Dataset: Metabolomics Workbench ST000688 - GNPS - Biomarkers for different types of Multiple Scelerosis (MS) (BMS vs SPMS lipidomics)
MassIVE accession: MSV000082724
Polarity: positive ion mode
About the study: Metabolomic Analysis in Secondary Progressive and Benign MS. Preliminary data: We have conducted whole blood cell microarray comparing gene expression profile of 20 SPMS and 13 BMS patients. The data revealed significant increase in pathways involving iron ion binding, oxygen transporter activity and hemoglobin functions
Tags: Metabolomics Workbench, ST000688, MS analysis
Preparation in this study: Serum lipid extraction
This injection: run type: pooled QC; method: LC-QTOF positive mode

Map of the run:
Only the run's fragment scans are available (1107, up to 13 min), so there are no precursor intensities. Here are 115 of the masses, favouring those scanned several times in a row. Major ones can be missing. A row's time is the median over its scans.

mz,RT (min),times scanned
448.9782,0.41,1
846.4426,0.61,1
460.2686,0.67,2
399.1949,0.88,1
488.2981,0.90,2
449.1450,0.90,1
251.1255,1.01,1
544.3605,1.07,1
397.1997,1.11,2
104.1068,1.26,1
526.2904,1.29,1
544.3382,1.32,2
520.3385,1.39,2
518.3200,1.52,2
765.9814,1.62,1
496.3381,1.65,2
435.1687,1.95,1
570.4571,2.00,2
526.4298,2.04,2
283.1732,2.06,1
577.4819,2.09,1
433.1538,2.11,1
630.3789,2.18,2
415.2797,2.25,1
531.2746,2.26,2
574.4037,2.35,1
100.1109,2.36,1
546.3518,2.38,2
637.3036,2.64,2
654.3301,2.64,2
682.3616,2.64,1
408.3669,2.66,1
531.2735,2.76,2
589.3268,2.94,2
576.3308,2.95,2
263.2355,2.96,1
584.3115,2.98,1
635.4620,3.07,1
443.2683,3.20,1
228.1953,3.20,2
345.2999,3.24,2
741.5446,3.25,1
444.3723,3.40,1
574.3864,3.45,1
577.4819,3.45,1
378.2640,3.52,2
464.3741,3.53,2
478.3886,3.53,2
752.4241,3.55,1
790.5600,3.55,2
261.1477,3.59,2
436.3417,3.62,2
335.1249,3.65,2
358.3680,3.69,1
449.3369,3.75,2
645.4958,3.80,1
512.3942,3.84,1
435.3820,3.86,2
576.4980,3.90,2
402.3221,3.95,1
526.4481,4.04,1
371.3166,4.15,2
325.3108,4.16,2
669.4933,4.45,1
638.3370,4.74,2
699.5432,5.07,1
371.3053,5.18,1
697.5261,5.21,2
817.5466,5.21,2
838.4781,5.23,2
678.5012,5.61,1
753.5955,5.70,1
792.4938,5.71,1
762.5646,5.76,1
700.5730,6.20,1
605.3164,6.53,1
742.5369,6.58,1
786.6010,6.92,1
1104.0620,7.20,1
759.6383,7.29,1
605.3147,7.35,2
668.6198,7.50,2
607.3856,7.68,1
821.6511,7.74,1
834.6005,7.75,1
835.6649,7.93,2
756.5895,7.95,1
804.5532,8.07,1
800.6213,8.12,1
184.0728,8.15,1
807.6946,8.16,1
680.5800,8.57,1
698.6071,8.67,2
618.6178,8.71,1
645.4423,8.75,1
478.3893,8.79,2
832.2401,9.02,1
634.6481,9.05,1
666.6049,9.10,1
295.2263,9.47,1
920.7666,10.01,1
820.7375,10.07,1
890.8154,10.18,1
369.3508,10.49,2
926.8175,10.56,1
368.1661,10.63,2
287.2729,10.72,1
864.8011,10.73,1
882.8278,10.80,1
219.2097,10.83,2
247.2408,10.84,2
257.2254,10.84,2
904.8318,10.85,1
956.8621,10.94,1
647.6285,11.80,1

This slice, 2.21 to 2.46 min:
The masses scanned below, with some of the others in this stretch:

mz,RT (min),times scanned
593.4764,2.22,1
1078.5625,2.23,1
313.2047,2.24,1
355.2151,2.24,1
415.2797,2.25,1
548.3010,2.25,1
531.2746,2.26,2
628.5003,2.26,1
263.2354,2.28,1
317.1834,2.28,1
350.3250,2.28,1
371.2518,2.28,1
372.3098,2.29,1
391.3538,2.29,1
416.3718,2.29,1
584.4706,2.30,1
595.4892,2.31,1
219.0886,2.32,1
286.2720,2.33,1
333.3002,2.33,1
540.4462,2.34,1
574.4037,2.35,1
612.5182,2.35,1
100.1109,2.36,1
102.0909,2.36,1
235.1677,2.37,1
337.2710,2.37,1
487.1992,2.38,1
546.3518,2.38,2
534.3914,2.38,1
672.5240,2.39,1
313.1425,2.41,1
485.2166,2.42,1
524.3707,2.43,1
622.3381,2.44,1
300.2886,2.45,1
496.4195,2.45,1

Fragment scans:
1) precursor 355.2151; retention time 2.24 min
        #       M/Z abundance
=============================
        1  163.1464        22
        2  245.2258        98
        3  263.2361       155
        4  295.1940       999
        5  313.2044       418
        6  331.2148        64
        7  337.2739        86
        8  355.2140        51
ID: Precursor loses C2H2O to 313.2044, C2H4O2 to 295.1940.

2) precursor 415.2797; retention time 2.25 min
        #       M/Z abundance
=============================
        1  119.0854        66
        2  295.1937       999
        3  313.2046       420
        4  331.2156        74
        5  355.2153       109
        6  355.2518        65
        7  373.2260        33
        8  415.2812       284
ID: Small ions: 119.0854 C9H11+. Tentative formulas, best first: C21H39N2O6+ 0.18.

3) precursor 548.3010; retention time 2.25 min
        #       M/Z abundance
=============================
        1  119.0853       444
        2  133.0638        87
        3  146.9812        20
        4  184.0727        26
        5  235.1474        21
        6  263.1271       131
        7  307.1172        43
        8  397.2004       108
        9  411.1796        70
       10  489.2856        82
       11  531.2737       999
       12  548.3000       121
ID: Likely formula C33H38O6 ([M+NH4]+, ion C33H42NO6+). (p = 0.90).
Peaks:
119.0853 C9H11+
133.0638 C9H9O+
263.1271 C15H19O4+
307.1172 C16H19O6+
397.2004 C24H29O5+
411.1796 C24H27O6+
531.2737 C33H39O6+
548.3000 precursor

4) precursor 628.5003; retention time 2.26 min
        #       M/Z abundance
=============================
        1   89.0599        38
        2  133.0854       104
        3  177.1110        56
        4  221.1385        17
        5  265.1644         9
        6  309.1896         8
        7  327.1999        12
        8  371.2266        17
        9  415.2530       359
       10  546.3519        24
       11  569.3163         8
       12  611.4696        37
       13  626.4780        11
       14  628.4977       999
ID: Likely formula C32H66O10 ([M+NH4]+, ion C32H70NO10+). (p = 0.84).
Peaks:
89.0599 C4H9O2+
133.0854 C6H13O3+
177.1110 C8H17O4+
221.1385 C10H21O5+
371.2266 C16H35O9+
415.2530 C18H39O10+
611.4696 C32H67O10+
628.4977 precursor
Ranked candidates for C32H66O10 [M+NH4]+:
CCCCCCCCCCCCCCOCCOCCOCCOCCOCCOCCOCCOCCOCCO, p=44%
CCCCCCCCCCCCC(C)OCCOCCOCCOCCOCCOCCOCCOCCOCCO (in silico), p=3%
none of these, p=53%

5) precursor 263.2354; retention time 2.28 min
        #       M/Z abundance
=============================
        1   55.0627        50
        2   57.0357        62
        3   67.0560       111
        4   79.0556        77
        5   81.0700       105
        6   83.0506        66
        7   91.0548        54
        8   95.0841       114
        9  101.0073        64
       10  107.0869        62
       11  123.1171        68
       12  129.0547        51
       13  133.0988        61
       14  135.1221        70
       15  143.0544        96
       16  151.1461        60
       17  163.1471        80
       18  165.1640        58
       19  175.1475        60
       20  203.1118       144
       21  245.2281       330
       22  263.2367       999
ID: Composition C18H31O+; not identified further. This scan alone may not settle the call.

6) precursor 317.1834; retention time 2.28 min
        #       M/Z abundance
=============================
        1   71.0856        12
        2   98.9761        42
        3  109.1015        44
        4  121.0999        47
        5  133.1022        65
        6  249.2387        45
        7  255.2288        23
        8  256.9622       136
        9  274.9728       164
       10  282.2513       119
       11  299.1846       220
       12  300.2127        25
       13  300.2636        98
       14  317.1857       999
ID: Small ions: 109.1015 C8H13+, 71.0856 C5H11+.

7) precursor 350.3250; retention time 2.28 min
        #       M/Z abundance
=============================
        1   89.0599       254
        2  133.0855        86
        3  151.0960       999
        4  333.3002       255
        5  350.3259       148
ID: Tentatively 2-[2-(2-tridecoxyethoxy)ethoxy]ethanol, CCCCCCCCCCCCCOCCOCCOCCO or a related isomer (C19H40O4, [M+NH4]+). (p = 0.51).
Peaks:
151.0960 C6H15O4+
333.3002 C19H41O4+
350.3259 precursor

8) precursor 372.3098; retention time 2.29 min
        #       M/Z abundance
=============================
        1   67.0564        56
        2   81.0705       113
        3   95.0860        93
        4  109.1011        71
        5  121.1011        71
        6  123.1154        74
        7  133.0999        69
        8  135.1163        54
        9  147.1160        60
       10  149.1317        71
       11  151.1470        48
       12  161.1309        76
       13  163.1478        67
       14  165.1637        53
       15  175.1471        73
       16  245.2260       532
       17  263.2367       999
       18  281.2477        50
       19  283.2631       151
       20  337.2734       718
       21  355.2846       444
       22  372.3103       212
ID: Composition C21H42NO4+; not identified further. (p = 1.00).
Peaks:
81.0705 C6H9+
95.0860 C7H11+
109.1011 C8H13+
121.1011 C9H13+
123.1154 C9H15+
133.0999 C10H13+
135.1163 C10H15+
147.1160 C11H15+
149.1317 C11H17+
151.1470 C11H19+
161.1309 C12H17+
163.1478 C12H19+
165.1637 C12H21+
175.1471 C13H19+
245.2260 C18H29+
263.2367 C18H31O+
281.2477 C18H33O2+
283.2631 C18H35O2+
337.2734 C21H37O3+
355.2846 C21H39O4+
372.3103 precursor

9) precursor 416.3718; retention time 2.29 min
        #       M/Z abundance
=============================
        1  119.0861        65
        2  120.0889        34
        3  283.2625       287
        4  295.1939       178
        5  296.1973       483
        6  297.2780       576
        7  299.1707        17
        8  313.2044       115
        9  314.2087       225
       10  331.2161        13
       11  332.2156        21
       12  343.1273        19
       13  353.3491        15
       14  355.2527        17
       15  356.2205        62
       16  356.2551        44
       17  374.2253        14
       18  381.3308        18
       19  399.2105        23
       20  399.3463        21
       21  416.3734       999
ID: Best ion formula, uncertain: C24H50NO4+. This scan alone may not settle the call.

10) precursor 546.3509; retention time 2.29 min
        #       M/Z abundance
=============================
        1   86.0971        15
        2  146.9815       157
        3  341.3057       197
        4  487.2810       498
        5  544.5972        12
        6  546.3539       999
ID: Probably LPC 18:0, C26H54NO7P, as [M+Na]+. (p = 0.74).
Peaks:
146.9815 C2H5NaO4P+
341.3057 C21H41O3+
487.2810 C23H45NaO7P+
546.3539 precursor

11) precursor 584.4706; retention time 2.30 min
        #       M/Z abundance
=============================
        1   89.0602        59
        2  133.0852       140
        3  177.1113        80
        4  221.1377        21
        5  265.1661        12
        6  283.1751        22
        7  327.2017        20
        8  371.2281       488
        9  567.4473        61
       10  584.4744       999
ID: Likely formula C30H62O9 ([M+NH4]+, ion C30H66NO9+). (p = 0.81).
Peaks:
89.0602 C4H9O2+
133.0852 C6H13O3+
177.1113 C8H17O4+
221.1377 C10H21O5+
283.1751 C12H27O7+
327.2017 C14H31O8+
371.2281 C16H35O9+
567.4473 C30H63O9+
584.4744 precursor
Ranked candidates for C30H62O9 [M+NH4]+:
CCCCCCCCCCCCCCOCCOCCOCCOCCOCCOCCOCCOCCO, p=43%
CCCCCCCCCCCCC(C)OCCOCCOCCOCCOCCOCCOCCOCCO (in silico), p=5%
none of these, p=52%

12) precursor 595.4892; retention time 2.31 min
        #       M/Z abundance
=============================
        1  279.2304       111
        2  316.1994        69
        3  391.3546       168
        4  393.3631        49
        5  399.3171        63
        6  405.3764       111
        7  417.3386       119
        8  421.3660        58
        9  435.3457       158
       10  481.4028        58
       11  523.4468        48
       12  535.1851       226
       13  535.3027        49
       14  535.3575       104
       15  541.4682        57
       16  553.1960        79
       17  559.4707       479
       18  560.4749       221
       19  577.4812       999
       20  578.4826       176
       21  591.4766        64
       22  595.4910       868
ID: Likely formula C36H66O6 ([M+H]+, ion C36H67O6+). This scan alone may not settle the call. (p = 0.74).
Peaks:
279.2304 C18H31O2+
391.3546 C26H47O2+
421.3660 C27H49O3+
435.3457 C27H47O4+
481.4028 C33H53O2+
523.4468 C36H59O2+
559.4707 C36H63O4+
577.4812 C36H65O5+
595.4910 precursor

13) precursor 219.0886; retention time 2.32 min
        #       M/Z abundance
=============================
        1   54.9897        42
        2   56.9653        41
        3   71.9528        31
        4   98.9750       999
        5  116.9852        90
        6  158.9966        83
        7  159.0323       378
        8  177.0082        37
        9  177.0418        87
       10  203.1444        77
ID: Reads as metal adduct ion. (p = 0.71)

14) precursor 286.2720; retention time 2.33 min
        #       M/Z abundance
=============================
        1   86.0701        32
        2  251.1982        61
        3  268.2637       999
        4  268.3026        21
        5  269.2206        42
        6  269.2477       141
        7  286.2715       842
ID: Likely formula C17H35NO2 ([M+H]+, ion C17H36NO2+). (p = 0.74).
Peaks:
268.2637 C17H34NO+
269.2477 C17H33O2+
286.2715 precursor

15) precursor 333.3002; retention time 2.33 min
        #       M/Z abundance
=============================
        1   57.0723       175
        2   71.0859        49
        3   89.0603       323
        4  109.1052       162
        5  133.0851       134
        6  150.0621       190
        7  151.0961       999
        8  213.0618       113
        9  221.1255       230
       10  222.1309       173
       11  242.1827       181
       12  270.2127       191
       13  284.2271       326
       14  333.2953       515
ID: Comes out with scan 7, and the two masses fit one molecule, C19H40O4, as [M+NH4]+ there and [M+H]+ here. That would make the ion C19H41O4+.

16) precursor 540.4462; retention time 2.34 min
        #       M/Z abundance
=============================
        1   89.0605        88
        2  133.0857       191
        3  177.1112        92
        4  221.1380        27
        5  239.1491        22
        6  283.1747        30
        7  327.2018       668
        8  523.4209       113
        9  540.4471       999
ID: Likely formula C28H58O8 ([M+NH4]+, ion C28H62NO8+). (p = 0.87).
Peaks:
283.1747 C12H27O7+
327.2018 C14H31O8+
523.4209 C28H59O8+
540.4471 precursor
Ranked candidates for C28H58O8 [M+NH4]+:
CCCCCCCCCCCCCCOCCOCCOCCOCCOCCOCCOCCO, p=26%
CCCCCCCCCCCCC(C)OCCOCCOCCOCCOCCOCCOCCO (in silico), p=6%
none of these, p=68%

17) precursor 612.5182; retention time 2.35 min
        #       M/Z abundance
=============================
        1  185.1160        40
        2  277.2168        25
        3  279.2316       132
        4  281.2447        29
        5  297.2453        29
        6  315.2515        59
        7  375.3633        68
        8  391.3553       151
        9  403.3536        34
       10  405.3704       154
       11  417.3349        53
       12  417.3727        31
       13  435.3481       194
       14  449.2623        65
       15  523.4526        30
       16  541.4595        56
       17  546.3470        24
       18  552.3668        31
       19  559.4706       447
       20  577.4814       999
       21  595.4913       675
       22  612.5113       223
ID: Elutes with scan 12, and the two masses fit one molecule, C36H66O6, as [M+H]+ there and [M+NH4]+ here. The ion is then C36H70NO6+.
Peaks:
185.1160 C10H17O3+
279.2316 C18H31O2+
315.2515 C18H35O4+
375.3633 C26H47O+
391.3553 C26H47O2+
405.3704 C27H49O2+
541.4595 C36H61O3+
559.4706 C36H63O4+
577.4814 C36H65O5+
595.4913 C36H67O6+
612.5113 precursor

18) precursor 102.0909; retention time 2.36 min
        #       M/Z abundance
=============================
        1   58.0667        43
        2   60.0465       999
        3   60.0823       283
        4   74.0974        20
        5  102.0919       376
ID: Best ion formula, uncertain: C5H12NO+.

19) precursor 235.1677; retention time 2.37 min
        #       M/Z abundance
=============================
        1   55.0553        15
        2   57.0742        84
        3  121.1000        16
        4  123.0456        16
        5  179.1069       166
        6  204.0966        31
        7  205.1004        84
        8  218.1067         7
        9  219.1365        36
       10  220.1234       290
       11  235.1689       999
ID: Composition C15H23O2+; not identified further.

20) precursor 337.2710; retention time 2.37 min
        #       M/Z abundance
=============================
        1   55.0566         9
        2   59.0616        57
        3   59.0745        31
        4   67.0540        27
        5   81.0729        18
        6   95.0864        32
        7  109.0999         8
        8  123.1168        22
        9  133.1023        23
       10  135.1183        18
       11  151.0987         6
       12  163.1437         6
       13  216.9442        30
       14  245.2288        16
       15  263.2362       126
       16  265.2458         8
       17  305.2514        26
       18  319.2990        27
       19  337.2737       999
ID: Best ion formula, uncertain: C21H37O3+. This scan alone may not settle the call.

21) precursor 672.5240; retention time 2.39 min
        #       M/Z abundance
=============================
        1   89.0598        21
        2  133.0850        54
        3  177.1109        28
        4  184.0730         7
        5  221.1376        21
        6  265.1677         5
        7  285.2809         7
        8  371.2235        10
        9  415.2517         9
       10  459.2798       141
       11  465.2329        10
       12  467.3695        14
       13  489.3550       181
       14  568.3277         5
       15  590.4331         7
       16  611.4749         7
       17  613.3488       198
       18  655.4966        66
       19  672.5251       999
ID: Composition C34H74NO11+; not identified further.

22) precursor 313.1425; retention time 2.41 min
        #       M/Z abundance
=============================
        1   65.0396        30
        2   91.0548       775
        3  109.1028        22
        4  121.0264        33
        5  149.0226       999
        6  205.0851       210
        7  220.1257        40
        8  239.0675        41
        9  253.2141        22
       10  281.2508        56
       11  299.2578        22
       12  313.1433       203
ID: Tentatively Benzyl butyl phthalate, CCCCOC(=O)c1ccccc1C(=O)OCc1ccccc1 or a related isomer (C19H20O4, [M+H]+). (p = 0.57).
Peaks:
91.0548 C7H7+
149.0226 C8H5O3+
205.0851 C12H13O3+
313.1433 precursor

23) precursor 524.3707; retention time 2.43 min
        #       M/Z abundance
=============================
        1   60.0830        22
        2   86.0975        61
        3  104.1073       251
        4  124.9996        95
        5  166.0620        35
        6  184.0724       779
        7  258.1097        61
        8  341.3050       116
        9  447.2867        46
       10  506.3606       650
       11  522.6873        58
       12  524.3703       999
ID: Comes out with scan 10, and together they fit one molecule, C26H54NO7P, as [M+Na]+ there and [M+H]+ here. lysophosphatidylcholine; LPC 18:0; C26H54NO7P; [M+H]+.
Peaks:
86.0975 C5H12N+
104.1073 C5H14NO+
124.9996 C2H6O4P+
166.0620 C5H13NO3P+
184.0724 C5H15NO4P+
258.1097 C8H21NO6P+
341.3050 C21H41O3+
447.2867 C23H44O6P+
506.3606 C26H53NO6P+
524.3703 precursor

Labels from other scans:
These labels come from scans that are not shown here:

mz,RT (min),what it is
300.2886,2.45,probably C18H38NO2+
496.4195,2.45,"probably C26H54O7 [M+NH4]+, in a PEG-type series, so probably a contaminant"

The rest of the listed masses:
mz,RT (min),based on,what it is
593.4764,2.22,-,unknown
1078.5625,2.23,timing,probably [2M+NH4]+ of the molecule that gives 548.3010 (C33H38O6)
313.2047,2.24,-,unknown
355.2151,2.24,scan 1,unknown
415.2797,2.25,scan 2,unknown
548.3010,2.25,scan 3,probably C33H38O6 [M+NH4]+
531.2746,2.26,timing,probably [M+H]+ of the molecule that gives 548.3010 (C33H38O6)
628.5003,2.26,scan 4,"probably C32H66O10 [M+NH4]+, in a PEG-type series, so probably a contaminant"
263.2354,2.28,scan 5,probably C18H31O+
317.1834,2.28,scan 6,unknown
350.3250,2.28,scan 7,"tentatively 2-[2-(2-tridecoxyethoxy)ethoxy]ethanol or an isomer, C19H40O4 [M+NH4]+, usually a lab contaminant"
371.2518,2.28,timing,"probably [M+K]+ of the molecule that gives 350.3250 (tentatively 2-[2-(2-tridecoxyethoxy)ethoxy]ethanol or an isomer), usually a lab contaminant"
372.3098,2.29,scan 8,C21H42NO4+
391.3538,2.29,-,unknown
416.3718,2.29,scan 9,tentatively C24H50NO4+
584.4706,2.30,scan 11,"probably C30H62O9 [M+NH4]+, in a PEG-type series, so probably a contaminant"
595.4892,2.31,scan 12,probably C36H66O6 [M+H]+
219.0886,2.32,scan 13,probably a metal adduct ion
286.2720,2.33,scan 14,probably C17H35NO2 [M+H]+
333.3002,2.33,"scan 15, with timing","probably [M+H]+ of the molecule that gives 350.3250 (tentatively 2-[2-(2-tridecoxyethoxy)ethoxy]ethanol or an isomer), usually a lab contaminant"
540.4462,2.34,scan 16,"probably C28H58O8 [M+NH4]+, in a PEG-type series, so probably a contaminant"
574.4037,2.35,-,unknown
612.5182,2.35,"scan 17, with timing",probably [M+NH4]+ of the molecule that gives 595.4892 (C36H66O6)
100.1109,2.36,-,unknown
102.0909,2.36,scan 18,tentatively C5H12NO+
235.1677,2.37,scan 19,probably C15H23O2+
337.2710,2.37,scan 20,tentatively C21H37O3+
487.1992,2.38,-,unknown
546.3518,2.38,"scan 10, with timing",probably [M+Na]+ of the molecule that gives 524.3707 (LPC 18:0)
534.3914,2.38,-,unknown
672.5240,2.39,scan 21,"probably C34H74NO11+, in a PEG-type series, so probably a contaminant"
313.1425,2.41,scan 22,"tentatively Benzyl butyl phthalate or an isomer, C19H20O4 [M+H]+, usually a lab contaminant"
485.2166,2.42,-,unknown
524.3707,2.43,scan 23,"LPC 18:0, C26H54NO7P [M+H]+"
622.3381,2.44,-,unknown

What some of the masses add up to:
- At 2.25 min, 3 masses probably come from one molecule, C33H38O6: 548.3010 [M+NH4]+, 531.2746 [M+H]+ and 1078.5625 [2M+NH4]+.
- At 2.28 min, 3 masses probably come from one molecule, tentatively 2-[2-(2-tridecoxyethoxy)ethoxy]ethanol or an isomer (C19H40O4), usually a lab contaminant: 350.3250 [M+NH4]+, 333.3002 [M+H]+ and 371.2518 [M+K]+.
- At 2.31 min, 2 masses probably come from one molecule, C36H66O6: 595.4892 [M+H]+ and 612.5182 [M+NH4]+.
- At 2.43 min, 2 masses probably come from one molecule, LPC 18:0 (C26H54NO7P): 524.3707 [M+H]+ and 546.3518 [M+Na]+.